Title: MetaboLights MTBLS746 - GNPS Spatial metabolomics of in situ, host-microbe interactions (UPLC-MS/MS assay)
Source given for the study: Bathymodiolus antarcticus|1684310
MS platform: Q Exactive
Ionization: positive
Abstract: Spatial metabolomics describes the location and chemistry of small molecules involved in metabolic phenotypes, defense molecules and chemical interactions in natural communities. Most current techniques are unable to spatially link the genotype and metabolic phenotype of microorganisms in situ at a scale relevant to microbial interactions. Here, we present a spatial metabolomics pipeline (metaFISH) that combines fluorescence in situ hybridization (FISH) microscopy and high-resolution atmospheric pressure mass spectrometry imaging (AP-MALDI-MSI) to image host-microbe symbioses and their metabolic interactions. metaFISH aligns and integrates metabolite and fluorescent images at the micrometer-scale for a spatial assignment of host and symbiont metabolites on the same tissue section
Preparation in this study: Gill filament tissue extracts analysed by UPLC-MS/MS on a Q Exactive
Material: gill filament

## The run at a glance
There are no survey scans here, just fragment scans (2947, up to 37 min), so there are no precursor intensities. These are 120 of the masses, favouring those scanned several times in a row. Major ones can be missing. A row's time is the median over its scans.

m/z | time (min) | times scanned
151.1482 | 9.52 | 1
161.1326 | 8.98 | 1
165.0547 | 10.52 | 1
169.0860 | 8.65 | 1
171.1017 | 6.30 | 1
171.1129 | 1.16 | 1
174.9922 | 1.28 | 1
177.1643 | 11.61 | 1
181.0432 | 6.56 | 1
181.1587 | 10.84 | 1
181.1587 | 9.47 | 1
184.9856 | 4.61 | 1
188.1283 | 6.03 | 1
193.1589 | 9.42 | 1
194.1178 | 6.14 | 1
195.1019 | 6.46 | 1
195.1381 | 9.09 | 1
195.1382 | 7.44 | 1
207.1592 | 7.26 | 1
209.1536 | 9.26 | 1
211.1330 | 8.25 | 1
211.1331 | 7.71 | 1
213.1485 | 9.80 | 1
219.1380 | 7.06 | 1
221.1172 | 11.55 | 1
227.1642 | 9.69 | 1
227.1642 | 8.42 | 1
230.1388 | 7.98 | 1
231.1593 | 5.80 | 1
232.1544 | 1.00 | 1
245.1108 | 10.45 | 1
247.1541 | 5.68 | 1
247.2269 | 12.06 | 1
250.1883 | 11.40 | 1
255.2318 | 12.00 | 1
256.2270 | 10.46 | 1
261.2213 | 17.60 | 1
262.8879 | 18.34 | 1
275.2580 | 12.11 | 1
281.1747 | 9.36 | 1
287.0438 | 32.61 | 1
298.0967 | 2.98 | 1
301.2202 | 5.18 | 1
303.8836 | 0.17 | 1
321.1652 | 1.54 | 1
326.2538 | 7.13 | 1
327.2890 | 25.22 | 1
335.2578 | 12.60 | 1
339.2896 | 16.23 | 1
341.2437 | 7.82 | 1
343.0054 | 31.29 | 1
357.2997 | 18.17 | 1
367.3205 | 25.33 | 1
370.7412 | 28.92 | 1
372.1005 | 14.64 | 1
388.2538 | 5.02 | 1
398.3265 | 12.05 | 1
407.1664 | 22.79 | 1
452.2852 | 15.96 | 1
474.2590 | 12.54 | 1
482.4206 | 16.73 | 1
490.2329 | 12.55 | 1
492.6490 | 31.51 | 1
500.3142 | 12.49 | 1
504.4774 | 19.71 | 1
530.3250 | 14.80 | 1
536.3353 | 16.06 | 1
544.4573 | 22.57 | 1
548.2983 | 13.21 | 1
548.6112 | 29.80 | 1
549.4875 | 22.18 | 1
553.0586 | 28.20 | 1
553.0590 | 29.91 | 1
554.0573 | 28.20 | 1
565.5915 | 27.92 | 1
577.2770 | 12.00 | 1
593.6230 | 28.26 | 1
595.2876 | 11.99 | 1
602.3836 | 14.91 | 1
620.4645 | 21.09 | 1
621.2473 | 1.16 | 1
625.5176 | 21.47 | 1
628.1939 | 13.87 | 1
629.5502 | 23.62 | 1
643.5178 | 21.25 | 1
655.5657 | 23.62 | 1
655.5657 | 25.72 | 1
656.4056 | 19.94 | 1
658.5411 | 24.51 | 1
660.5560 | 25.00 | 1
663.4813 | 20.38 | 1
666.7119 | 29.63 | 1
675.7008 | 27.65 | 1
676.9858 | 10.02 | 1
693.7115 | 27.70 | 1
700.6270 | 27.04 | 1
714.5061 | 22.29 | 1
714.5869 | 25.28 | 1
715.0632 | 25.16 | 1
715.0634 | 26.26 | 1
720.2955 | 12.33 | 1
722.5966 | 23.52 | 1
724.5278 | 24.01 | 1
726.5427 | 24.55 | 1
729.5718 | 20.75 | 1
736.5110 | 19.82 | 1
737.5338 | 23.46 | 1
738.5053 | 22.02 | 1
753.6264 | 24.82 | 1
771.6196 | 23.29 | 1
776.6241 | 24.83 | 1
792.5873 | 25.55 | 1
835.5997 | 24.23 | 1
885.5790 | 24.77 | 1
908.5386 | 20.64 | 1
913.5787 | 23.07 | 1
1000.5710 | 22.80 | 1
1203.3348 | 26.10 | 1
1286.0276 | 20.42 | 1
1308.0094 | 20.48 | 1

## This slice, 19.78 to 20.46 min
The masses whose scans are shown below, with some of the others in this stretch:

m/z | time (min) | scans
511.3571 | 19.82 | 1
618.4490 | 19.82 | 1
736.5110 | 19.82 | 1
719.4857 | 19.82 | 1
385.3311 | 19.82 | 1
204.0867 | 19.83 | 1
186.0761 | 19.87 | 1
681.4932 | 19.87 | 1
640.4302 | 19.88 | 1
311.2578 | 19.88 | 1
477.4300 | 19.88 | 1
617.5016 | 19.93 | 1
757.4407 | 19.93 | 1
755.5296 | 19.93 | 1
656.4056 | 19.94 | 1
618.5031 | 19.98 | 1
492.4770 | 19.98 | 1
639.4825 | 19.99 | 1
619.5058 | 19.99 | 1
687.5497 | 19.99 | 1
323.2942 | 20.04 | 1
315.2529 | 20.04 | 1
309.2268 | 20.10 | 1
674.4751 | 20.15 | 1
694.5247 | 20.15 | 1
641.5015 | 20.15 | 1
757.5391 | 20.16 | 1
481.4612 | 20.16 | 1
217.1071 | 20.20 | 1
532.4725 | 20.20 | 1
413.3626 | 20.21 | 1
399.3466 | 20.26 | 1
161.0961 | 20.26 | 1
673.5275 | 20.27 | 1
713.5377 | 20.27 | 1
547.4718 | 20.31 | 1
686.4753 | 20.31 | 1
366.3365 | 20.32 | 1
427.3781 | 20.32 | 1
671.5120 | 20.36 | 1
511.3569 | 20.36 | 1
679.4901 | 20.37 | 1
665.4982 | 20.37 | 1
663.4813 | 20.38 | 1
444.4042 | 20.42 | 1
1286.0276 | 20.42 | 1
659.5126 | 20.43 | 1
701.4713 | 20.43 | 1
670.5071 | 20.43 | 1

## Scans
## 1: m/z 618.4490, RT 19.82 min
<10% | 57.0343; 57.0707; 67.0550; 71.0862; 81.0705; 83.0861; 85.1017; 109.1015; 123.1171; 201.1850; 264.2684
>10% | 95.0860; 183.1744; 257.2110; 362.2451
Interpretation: Tentatively the lipid PE O-28:2 (C33H64NO7P, [M+H]+).
Assigned peaks: 362.2451 C18H37NO4P+; 264.2684 C18H34N+; 257.2110 C15H29O3+; 201.1850 C12H25O2+; 183.1744 C12H23O+; 109.1015 C8H13+; 95.0860 C7H11+; 85.1017 C6H13+; 83.0861 C6H11+; 81.0705 C6H9+; 71.0862 C5H11+; 57.0707 C4H9+

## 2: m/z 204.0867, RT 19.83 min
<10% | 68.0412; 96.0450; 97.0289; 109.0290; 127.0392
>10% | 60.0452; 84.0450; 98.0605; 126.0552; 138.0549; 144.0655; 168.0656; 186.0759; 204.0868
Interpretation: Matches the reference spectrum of N-acetylglucosamine. Formula C8H15NO6, ion [M+H-H2O]+, structure C1(O)C(CO)OC(O)C(NC(C)=O)C1O. Alternative with the same formula: N-Acetyl-D-Mannosamine (CC(=O)NC(C=O)C(O)C(O)C(O)CO).
Assigned peaks: 204.0868 precursor; 186.0759 C8H12NO4+ (H2O lost); 168.0656 C8H10NO3+ (2 H2O lost); 144.0655 C6H10NO3+ (C2H4O2 lost); 138.0549 C7H8NO2+; 127.0392 C6H7O3+ (C2H7NO2 lost); 126.0552 C6H8NO2+ (C2H6O3 lost); 109.0290 C6H5O2+; 98.0605 C5H8NO+; 97.0289 C5H5O2+; 96.0450 C5H6NO+; 84.0450 C4H6NO+; 60.0452 C2H6NO+

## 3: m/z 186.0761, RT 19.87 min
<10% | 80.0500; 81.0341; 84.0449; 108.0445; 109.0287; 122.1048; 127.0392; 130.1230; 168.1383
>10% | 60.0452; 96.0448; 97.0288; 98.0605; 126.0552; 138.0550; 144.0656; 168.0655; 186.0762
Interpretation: Appears at about the same time as scan 2, and the two masses fit one molecule, C8H15NO6, as [M+H-H2O]+ there and [M+H-2H2O]+ here. That would make the ion C8H12NO4+.
Assigned peaks: 186.0762 precursor; 168.0655 C8H10NO3+ (H2O lost); 144.0656 C6H10NO3+ (C2H2O lost); 138.0550 C7H8NO2+ (CH4O2 lost); 127.0392 C6H7O3+ (C2H5NO lost); 126.0552 C6H8NO2+ (C2H4O2 lost); 109.0287 C6H5O2+ (C2H7NO2 lost); 108.0445 C6H6NO+ (C2H6O3 lost); 98.0605 C5H8NO+ (C3H4O3 lost); 97.0288 C5H5O2+ (C3H7NO2 lost); 96.0448 C5H6NO+ (C3H6O3 lost); 84.0449 C4H6NO+; 80.0500 C5H6N+; 60.0452 C2H6NO+

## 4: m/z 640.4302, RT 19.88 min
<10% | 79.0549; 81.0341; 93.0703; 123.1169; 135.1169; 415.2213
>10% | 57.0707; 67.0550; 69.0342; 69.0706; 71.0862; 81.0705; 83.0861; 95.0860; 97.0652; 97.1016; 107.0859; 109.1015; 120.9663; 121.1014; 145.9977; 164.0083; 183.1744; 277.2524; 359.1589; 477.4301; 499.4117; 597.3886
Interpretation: Comes out with scan 1, and the two masses fit one molecule, C33H64NO7P, as [M+H]+ there and [M+Na]+ here. That would make the ion C33H64NNaO7P+.
Assigned peaks: 597.3886 C31H59NaO7P+ (C2H5N lost); 277.2524 C19H33O+; 183.1744 C12H23O+; 164.0083 C2H8NNaO4P+; 145.9977 C2H6NNaO3P+; 135.1169 C10H15+; 123.1169 C9H15+; 121.1014 C9H13+; 109.1015 C8H13+; 107.0859 C8H11+; 97.1016 C7H13+; 97.0652 C6H9O+; 95.0860 C7H11+; 93.0703 C7H9+; 83.0861 C6H11+; 81.0705 C6H9+; 81.0341 C5H5O+; 79.0549 C6H7+; 71.0862 C5H11+; 69.0706 C5H9+; 69.0342 C4H5O+; 67.0550 C5H7+; 57.0707 C4H9+

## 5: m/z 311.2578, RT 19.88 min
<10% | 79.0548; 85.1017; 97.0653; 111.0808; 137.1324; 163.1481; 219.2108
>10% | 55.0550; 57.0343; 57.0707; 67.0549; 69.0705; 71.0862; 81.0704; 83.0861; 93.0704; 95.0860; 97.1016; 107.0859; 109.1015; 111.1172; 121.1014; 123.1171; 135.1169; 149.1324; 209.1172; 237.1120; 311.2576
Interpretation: The ion is C19H35O3+. May be an in-source fragment.
Assigned peaks: 311.2576 precursor; 219.2108 C16H27+ (C3H8O3 lost); 163.1481 C12H19+; 149.1324 C11H17+; 137.1324 C10H17+; 135.1169 C10H15+; 123.1171 C9H15+; 121.1014 C9H13+; 111.1172 C8H15+; 111.0808 C7H11O+; 109.1015 C8H13+; 107.0859 C8H11+; 97.1016 C7H13+; 97.0653 C6H9O+; 95.0860 C7H11+; 93.0704 C7H9+; 85.1017 C6H13+; 83.0861 C6H11+; 81.0704 C6H9+; 79.0548 C6H7+; 71.0862 C5H11+; 69.0705 C5H9+; 67.0549 C5H7+; 57.0707 C4H9+; 57.0343 C3H5O+; 55.0550 C4H7+

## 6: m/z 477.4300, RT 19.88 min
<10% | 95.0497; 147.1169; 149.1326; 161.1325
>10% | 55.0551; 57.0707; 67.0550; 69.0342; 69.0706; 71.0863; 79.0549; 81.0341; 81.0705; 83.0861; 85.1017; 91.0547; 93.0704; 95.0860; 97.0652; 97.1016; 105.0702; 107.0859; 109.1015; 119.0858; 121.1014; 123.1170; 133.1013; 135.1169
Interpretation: The ion is C31H57O3+.
Assigned peaks: 161.1325 C12H17+; 149.1326 C11H17+; 147.1169 C11H15+; 135.1169 C10H15+; 133.1013 C10H13+; 123.1170 C9H15+; 121.1014 C9H13+; 119.0858 C9H11+; 109.1015 C8H13+; 107.0859 C8H11+; 105.0702 C8H9+; 97.1016 C7H13+; 97.0652 C6H9O+; 95.0860 C7H11+; 95.0497 C6H7O+; 93.0704 C7H9+; 91.0547 C7H7+; 85.1017 C6H13+; 83.0861 C6H11+; 81.0705 C6H9+; 81.0341 C5H5O+; 79.0549 C6H7+; 71.0863 C5H11+; 69.0706 C5H9+; 69.0342 C4H5O+; 67.0550 C5H7+; 57.0707 C4H9+; 55.0551 C4H7+

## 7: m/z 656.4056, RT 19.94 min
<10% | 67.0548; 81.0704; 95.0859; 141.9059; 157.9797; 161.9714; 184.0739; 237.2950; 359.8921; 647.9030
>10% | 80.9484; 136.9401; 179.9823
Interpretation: Small ions: 95.0859 C7H11+, 81.0704 C6H9+, 67.0548 C5H7+. No confident formula. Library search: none.

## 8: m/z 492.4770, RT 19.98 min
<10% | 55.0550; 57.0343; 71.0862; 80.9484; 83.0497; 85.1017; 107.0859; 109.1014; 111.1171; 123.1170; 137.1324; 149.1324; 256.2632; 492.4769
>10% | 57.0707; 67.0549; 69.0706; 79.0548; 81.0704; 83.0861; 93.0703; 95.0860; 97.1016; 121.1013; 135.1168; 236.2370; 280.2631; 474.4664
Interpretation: The ion is C32H62NO2+.

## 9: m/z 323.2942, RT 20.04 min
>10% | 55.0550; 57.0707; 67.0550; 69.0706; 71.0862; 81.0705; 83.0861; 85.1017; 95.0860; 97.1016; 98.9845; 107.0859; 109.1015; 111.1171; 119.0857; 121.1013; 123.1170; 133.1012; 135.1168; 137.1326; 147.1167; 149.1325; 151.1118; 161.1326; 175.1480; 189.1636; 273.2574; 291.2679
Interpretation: The ion is C21H39O2+.
Assigned peaks: 175.1480 C13H19+; 161.1326 C12H17+; 151.1118 C10H15O+; 149.1325 C11H17+; 147.1167 C11H15+; 137.1326 C10H17+; 135.1168 C10H15+; 133.1012 C10H13+; 123.1170 C9H15+; 121.1013 C9H13+; 119.0857 C9H11+; 111.1171 C8H15+; 109.1015 C8H13+; 107.0859 C8H11+; 97.1016 C7H13+; 95.0860 C7H11+; 85.1017 C6H13+; 83.0861 C6H11+; 81.0705 C6H9+; 71.0862 C5H11+; 69.0706 C5H9+; 67.0550 C5H7+; 57.0707 C4H9+; 55.0550 C4H7+

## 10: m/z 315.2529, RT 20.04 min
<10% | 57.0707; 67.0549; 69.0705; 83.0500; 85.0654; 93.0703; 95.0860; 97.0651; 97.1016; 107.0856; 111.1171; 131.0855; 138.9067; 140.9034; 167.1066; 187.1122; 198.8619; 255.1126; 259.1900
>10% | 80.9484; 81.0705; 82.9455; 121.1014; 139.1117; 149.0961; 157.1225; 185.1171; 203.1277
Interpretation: Likely formula C18H34O4 ([M+H]+, ion C18H35O4+).
Candidates for C18H34O4 [M+H]+, with the chance of each: Dibutyl sebacate, CCCCOC(=O)CCCCCCCCC(=O)OCCCC 0.28; bis(2-methylpropyl) decanedioate, CC(C)COC(=O)CCCCCCCCC(=O)OCC(C)C 0.06; 1-O-butyl 10-O-(2-methylpropyl) decanedioate, CCCCOC(=O)CCCCCCCCC(=O)OCC(C)C 0.03; not listed 0.63
Assigned peaks: 203.1277 C10H19O4+; 185.1171 C10H17O3+; 157.1225 C9H17O2+; 149.0961 C10H13O+; 139.1117 C9H15O+; 121.1014 C9H13+; 111.1171 C8H15+; 81.0705 C6H9+

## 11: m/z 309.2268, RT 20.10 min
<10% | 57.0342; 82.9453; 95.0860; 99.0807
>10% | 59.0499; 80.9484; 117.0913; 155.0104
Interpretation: Likely formula C15H32O6 ([M+H]+, ion C15H33O6+).
Assigned peaks: 117.0913 C6H13O2+; 59.0499 C3H7O+; 57.0342 C3H5O+

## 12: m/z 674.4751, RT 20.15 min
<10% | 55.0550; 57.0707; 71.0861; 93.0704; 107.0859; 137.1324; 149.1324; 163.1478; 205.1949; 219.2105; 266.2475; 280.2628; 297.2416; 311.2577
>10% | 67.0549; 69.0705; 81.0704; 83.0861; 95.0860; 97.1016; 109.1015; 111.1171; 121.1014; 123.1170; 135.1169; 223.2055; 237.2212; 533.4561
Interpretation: Fragments are those of a phosphatidylethanolamine. Mass fits PE 31:2, C36H68NO8P, as [M+H]+.
Assigned peaks: 533.4561 C34H61O4+; 237.2212 C16H29O+; 223.2055 C15H27O+; 219.2105 C16H27+; 205.1949 C15H25+; 163.1478 C12H19+; 149.1324 C11H17+; 137.1324 C10H17+; 135.1169 C10H15+; 123.1170 C9H15+; 121.1014 C9H13+; 111.1171 C8H15+; 109.1015 C8H13+; 107.0859 C8H11+; 97.1016 C7H13+; 95.0860 C7H11+; 93.0704 C7H9+; 83.0861 C6H11+; 81.0704 C6H9+; 69.0705 C5H9+; 67.0549 C5H7+; 57.0707 C4H9+; 55.0550 C4H7+

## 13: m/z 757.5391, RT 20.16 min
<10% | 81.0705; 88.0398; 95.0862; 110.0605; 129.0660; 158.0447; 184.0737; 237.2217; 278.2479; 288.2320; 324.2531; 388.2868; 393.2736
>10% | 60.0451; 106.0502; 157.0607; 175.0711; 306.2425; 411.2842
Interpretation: Small ions: 157.0607 C6H9N2O3+, 129.0660 C5H9N2O2+, 106.0502 C3H8NO3+, 88.0398 C3H6NO2+, 60.0451 C2H6NO+. No confident formula. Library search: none.

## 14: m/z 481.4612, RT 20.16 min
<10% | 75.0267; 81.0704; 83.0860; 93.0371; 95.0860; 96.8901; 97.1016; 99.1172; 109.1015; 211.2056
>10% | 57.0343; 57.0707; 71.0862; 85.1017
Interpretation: Best formula C31H60O3 as [M+H]+; not identified further.
Assigned peaks: 97.1016 C7H13+; 95.0860 C7H11+; 85.1017 C6H13+; 81.0704 C6H9+; 71.0862 C5H11+; 57.0707 C4H9+; 57.0343 C3H5O+

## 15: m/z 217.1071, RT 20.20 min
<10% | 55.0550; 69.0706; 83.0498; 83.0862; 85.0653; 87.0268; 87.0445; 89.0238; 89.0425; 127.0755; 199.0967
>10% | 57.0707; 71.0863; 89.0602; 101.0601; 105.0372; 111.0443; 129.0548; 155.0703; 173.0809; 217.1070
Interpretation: The ion is C10H17O5+.
Assigned peaks: 217.1070 precursor; 199.0967 C10H15O4+ (H2O lost); 173.0809 C8H13O4+ (C2H4O lost); 155.0703 C8H11O3+ (C2H6O2 lost); 129.0548 C6H9O3+ (C4H8O2 lost); 127.0755 C7H11O2+ (C3H6O3 lost); 111.0443 C6H7O2+; 101.0601 C5H9O2+; 89.0602 C4H9O2+; 83.0862 C6H11+; 83.0498 C5H7O+; 71.0863 C5H11+; 57.0707 C4H9+; 55.0550 C4H7+

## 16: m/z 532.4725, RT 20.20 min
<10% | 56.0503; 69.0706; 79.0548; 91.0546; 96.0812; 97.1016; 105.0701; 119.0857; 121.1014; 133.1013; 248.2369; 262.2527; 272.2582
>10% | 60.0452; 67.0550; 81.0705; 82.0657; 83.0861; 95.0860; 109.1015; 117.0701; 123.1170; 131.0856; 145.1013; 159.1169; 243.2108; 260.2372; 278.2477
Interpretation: The ion is C34H62NO3+.
Assigned peaks: 278.2477 C18H32NO+; 272.2582 C16H34NO2+; 262.2527 C18H32N+; 260.2372 C18H30N+; 243.2108 C18H27+; 159.1169 C12H15+; 145.1013 C11H13+; 133.1013 C10H13+; 131.0856 C10H11+; 123.1170 C9H15+; 121.1014 C9H13+; 119.0857 C9H11+; 117.0701 C9H9+; 109.1015 C8H13+; 105.0701 C8H9+; 97.1016 C7H13+; 96.0812 C6H10N+; 95.0860 C7H11+; 91.0546 C7H7+; 83.0861 C6H11+; 82.0657 C5H8N+; 81.0705 C6H9+; 79.0548 C6H7+; 69.0706 C5H9+; 67.0550 C5H7+; 60.0452 C2H6NO+; 56.0503 C3H6N+

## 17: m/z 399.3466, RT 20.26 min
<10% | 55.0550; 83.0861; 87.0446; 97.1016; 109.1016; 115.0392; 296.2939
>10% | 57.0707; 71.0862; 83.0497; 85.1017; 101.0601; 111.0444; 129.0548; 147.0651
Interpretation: Likely formula C24H46O4 ([M+H]+, ion C24H47O4+).
Candidates for C24H46O4 [M+H]+, with the chance of each: bis(7-methyloctyl) hexanedioate, CC(C)CCCCCCOC(=O)CCCCC(=O)OCCCCCCC(C)C 0.16; dinonyl hexanedioate, CCCCCCCCCOC(=O)CCCCC(=O)OCCCCCCCCC 0.03; not listed 0.81
Assigned peaks: 147.0651 C6H11O4+; 129.0548 C6H9O3+; 115.0392 C5H7O3+; 111.0444 C6H7O2+; 101.0601 C5H9O2+; 87.0446 C4H7O2+; 85.1017 C6H13+; 83.0497 C5H7O+; 71.0862 C5H11+; 57.0707 C4H9+; 55.0550 C4H7+

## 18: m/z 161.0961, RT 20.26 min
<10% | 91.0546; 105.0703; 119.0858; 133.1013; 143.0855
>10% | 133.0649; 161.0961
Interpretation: The ion is C11H13O+.
Assigned peaks: 161.0961 precursor; 143.0855 C11H11+ (H2O lost); 133.1013 C10H13+ (CO lost); 133.0649 C9H9O+ (C2H4 lost); 119.0858 C9H11+ (C2H2O lost); 105.0703 C8H9+ (C3H4O lost); 91.0546 C7H7+ (C4H6O lost)

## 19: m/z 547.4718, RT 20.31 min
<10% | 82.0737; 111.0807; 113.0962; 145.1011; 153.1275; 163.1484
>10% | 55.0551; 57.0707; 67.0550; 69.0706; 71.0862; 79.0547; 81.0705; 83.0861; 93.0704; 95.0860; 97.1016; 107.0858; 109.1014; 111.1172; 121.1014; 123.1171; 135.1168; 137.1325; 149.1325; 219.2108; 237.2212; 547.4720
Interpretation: The ion is C35H63O4+. Class: Glycerolipids.
Assigned peaks: 547.4720 precursor; 237.2212 C16H29O+; 219.2108 C16H27+; 163.1484 C12H19+; 153.1275 C10H17O+; 149.1325 C11H17+; 145.1011 C11H13+; 137.1325 C10H17+; 135.1168 C10H15+; 123.1171 C9H15+; 121.1014 C9H13+; 111.1172 C8H15+; 111.0807 C7H11O+; 109.1014 C8H13+; 107.0858 C8H11+; 97.1016 C7H13+; 95.0860 C7H11+; 93.0704 C7H9+; 83.0861 C6H11+; 81.0705 C6H9+; 79.0547 C6H7+; 71.0862 C5H11+; 69.0706 C5H9+; 67.0550 C5H7+; 57.0707 C4H9+; 55.0551 C4H7+

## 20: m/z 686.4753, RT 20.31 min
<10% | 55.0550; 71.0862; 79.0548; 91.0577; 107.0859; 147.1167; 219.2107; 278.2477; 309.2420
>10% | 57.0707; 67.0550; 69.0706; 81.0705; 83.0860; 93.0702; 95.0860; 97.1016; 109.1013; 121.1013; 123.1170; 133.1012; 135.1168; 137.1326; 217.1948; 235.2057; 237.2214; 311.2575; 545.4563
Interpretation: Lipid: PE 32:3 (C37H68NO8P, [M+H]+).
Assigned peaks: 545.4563 C35H61O4+; 278.2477 C18H32NO+; 237.2214 C16H29O+; 235.2057 C16H27O+; 219.2107 C16H27+; 217.1948 C16H25+; 147.1167 C11H15+; 137.1326 C10H17+; 135.1168 C10H15+; 133.1012 C10H13+; 123.1170 C9H15+; 121.1013 C9H13+; 109.1013 C8H13+; 107.0859 C8H11+; 97.1016 C7H13+; 95.0860 C7H11+; 93.0702 C7H9+; 83.0860 C6H11+; 81.0705 C6H9+; 79.0548 C6H7+; 71.0862 C5H11+; 69.0706 C5H9+; 67.0550 C5H7+; 57.0707 C4H9+; 55.0550 C4H7+

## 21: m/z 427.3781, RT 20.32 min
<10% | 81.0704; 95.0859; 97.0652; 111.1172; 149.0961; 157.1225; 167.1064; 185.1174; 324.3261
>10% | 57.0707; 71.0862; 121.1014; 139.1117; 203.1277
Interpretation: Likely formula C26H50O4 ([M+H]+, ion C26H51O4+).
Candidates for C26H50O4 [M+H]+, with the chance of each: bis (2ethylhexyl) sebacate, CCCCC(CC)COC(=O)CCCCCCCCC(=O)OCC(CC)CCCC 0.11; Dioctyl sebacate, CCCCCCCCOC(=O)CCCCCCCCC(=O)OCCCCCCCC 0.08; not listed 0.81
Assigned peaks: 203.1277 C10H19O4+; 185.1174 C10H17O3+; 139.1117 C9H15O+; 121.1014 C9H13+; 71.0862 C5H11+; 57.0707 C4H9+

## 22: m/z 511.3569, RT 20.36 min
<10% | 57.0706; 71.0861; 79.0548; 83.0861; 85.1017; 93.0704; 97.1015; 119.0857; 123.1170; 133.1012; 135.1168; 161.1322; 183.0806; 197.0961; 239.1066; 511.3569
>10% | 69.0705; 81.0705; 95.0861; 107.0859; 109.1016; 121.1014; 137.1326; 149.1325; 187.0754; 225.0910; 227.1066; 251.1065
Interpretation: The ion is C36H47O2+.
Assigned peaks: 511.3569 precursor; 251.1065 C17H15O2+; 239.1066 C16H15O2+; 227.1066 C15H15O2+; 225.0910 C15H13O2+; 197.0961 C14H13O+; 187.0754 C12H11O2+; 183.0806 C13H11O+; 161.1322 C12H17+; 149.1325 C11H17+; 137.1326 C10H17+; 135.1168 C10H15+; 133.1012 C10H13+; 123.1170 C9H15+; 121.1014 C9H13+; 119.0857 C9H11+; 109.1016 C8H13+; 107.0859 C8H11+; 97.1015 C7H13+; 95.0861 C7H11+; 93.0704 C7H9+; 85.1017 C6H13+; 83.0861 C6H11+; 81.0705 C6H9+; 79.0548 C6H7+; 71.0861 C5H11+; 69.0705 C5H9+; 57.0706 C4H9+

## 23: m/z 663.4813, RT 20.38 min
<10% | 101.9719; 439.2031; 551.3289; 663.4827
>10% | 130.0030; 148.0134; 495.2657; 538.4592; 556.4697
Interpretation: Candidate ion formulas, none certain: C37H68NaO8+ 0.49. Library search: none.

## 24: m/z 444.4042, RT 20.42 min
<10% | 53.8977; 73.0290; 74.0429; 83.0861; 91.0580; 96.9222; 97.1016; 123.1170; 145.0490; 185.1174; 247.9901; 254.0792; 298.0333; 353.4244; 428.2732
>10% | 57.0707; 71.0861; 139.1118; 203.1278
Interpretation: Likely formula C26H50O4 ([M+NH4]+, ion C26H54NO4+).
Candidates for C26H50O4 [M+NH4]+, with the chance of each: Dioctyl sebacate, CCCCCCCCOC(=O)CCCCCCCCC(=O)OCCCCCCCC 0.13; bis(2,2,4-trimethylpentyl) decanedioate, CC(C)CC(C)(C)COC(=O)CCCCCCCCC(=O)OCC(C)(C)CC(C)C 0.07; bis(6-methylheptyl) decanedioate, CC(C)CCCCCOC(=O)CCCCCCCCC(=O)OCCCCCC(C)C 0.06; bis (2ethylhexyl) sebacate, CCCCC(CC)COC(=O)CCCCCCCCC(=O)OCC(CC)CCCC 0.06; bis(2-propylpentyl) decanedioate, CCCC(CCC)COC(=O)CCCCCCCCC(=O)OCC(CCC)CCC 0.03; not listed 0.65
Assigned peaks: 203.1278 C10H19O4+; 185.1174 C10H17O3+; 145.0490 C6H9O4+; 139.1118 C9H15O+; 123.1170 C9H15+; 97.1016 C7H13+; 83.0861 C6H11+; 73.0290 C3H5O2+; 71.0861 C5H11+; 57.0707 C4H9+

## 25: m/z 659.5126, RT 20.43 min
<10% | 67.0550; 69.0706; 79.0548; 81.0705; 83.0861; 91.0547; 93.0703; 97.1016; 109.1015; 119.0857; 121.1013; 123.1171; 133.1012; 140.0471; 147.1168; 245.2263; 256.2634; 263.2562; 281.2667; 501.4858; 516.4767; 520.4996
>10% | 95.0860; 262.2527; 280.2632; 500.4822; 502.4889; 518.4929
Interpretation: The ion is C36H72N2O6P+.

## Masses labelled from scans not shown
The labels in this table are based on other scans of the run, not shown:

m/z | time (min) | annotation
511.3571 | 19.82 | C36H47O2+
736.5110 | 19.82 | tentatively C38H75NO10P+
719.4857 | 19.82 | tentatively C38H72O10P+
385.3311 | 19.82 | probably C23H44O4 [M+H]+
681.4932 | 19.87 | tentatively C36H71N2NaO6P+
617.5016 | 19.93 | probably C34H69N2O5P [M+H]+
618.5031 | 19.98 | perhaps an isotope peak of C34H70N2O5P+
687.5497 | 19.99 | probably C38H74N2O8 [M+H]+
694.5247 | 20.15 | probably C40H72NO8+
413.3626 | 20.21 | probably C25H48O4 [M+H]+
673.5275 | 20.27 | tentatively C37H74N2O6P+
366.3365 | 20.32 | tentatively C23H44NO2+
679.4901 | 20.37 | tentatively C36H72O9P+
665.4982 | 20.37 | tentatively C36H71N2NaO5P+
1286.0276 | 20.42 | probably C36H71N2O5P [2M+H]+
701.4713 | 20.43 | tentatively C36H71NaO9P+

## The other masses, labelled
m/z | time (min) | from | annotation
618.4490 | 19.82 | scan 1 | tentatively PE O-28:2, C33H64NO7P [M+H]+
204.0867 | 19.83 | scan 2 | putatively N-acetylglucosamine or an isomer, C8H15NO6 [M+H-H2O]+
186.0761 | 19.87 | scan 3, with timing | probably [M+H-2H2O]+ of the molecule that gives 204.0867 (putatively N-acetylglucosamine or an isomer)
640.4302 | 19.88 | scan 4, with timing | probably [M+Na]+ of the molecule that gives 618.4490 (tentatively PE O-28:2)
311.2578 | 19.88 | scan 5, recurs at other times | C19H35O3+ (perhaps background, or a peak's tail)
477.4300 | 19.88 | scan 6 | C31H57O3+
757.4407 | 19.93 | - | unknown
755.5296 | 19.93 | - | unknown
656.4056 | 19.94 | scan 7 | unknown
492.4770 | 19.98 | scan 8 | probably C32H62NO2+
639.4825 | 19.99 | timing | probably [M+Na]+ of the molecule that gives 617.5016 (C34H69N2O5P)
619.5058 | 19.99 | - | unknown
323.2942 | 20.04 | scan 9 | C21H39O2+
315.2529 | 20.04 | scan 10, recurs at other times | probably C18H34O4 [M+H]+ (perhaps background, or a peak's tail)
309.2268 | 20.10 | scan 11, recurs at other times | probably C15H32O6 [M+H]+ (perhaps background, or a peak's tail)
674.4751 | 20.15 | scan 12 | PE 31:2, C36H68NO8P [M+H]+
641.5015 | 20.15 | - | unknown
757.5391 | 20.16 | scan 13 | unknown
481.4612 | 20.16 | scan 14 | probably C31H60O3 [M+H]+
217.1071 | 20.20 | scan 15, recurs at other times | C10H17O5+ (perhaps background, or a peak's tail)
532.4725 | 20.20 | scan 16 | C34H62NO3+
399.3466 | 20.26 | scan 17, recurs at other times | probably C24H46O4 [M+H]+ (perhaps background, or a peak's tail)
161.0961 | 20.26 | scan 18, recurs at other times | C11H13O+ (perhaps background, or a peak's tail)
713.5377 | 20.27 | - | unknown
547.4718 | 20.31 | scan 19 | C35H63O4+
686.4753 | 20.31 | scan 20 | PE 32:3, C37H68NO8P [M+H]+
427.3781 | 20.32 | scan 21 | probably C26H50O4 [M+H]+
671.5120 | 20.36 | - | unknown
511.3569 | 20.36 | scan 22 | C36H47O2+
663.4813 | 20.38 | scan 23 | unknown
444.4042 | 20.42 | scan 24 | probably C26H50O4 [M+NH4]+
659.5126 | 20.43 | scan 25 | probably C36H72N2O6P+
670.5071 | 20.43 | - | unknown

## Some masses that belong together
- At 19.82 min, 2 masses probably come from one molecule, tentatively PE O-28:2 (C33H64NO7P): 618.4490 [M+H]+ and 640.4302 [M+Na]+.
- At 19.83 min, 2 masses probably come from one molecule, putatively N-acetylglucosamine or an isomer (C8H15NO6): 204.0867 [M+H-H2O]+ and 186.0761 [M+H-2H2O]+.
- At 19.93 min, 2 masses probably come from one molecule, C34H69N2O5P: 617.5016 [M+H]+ and 639.4825 [M+Na]+.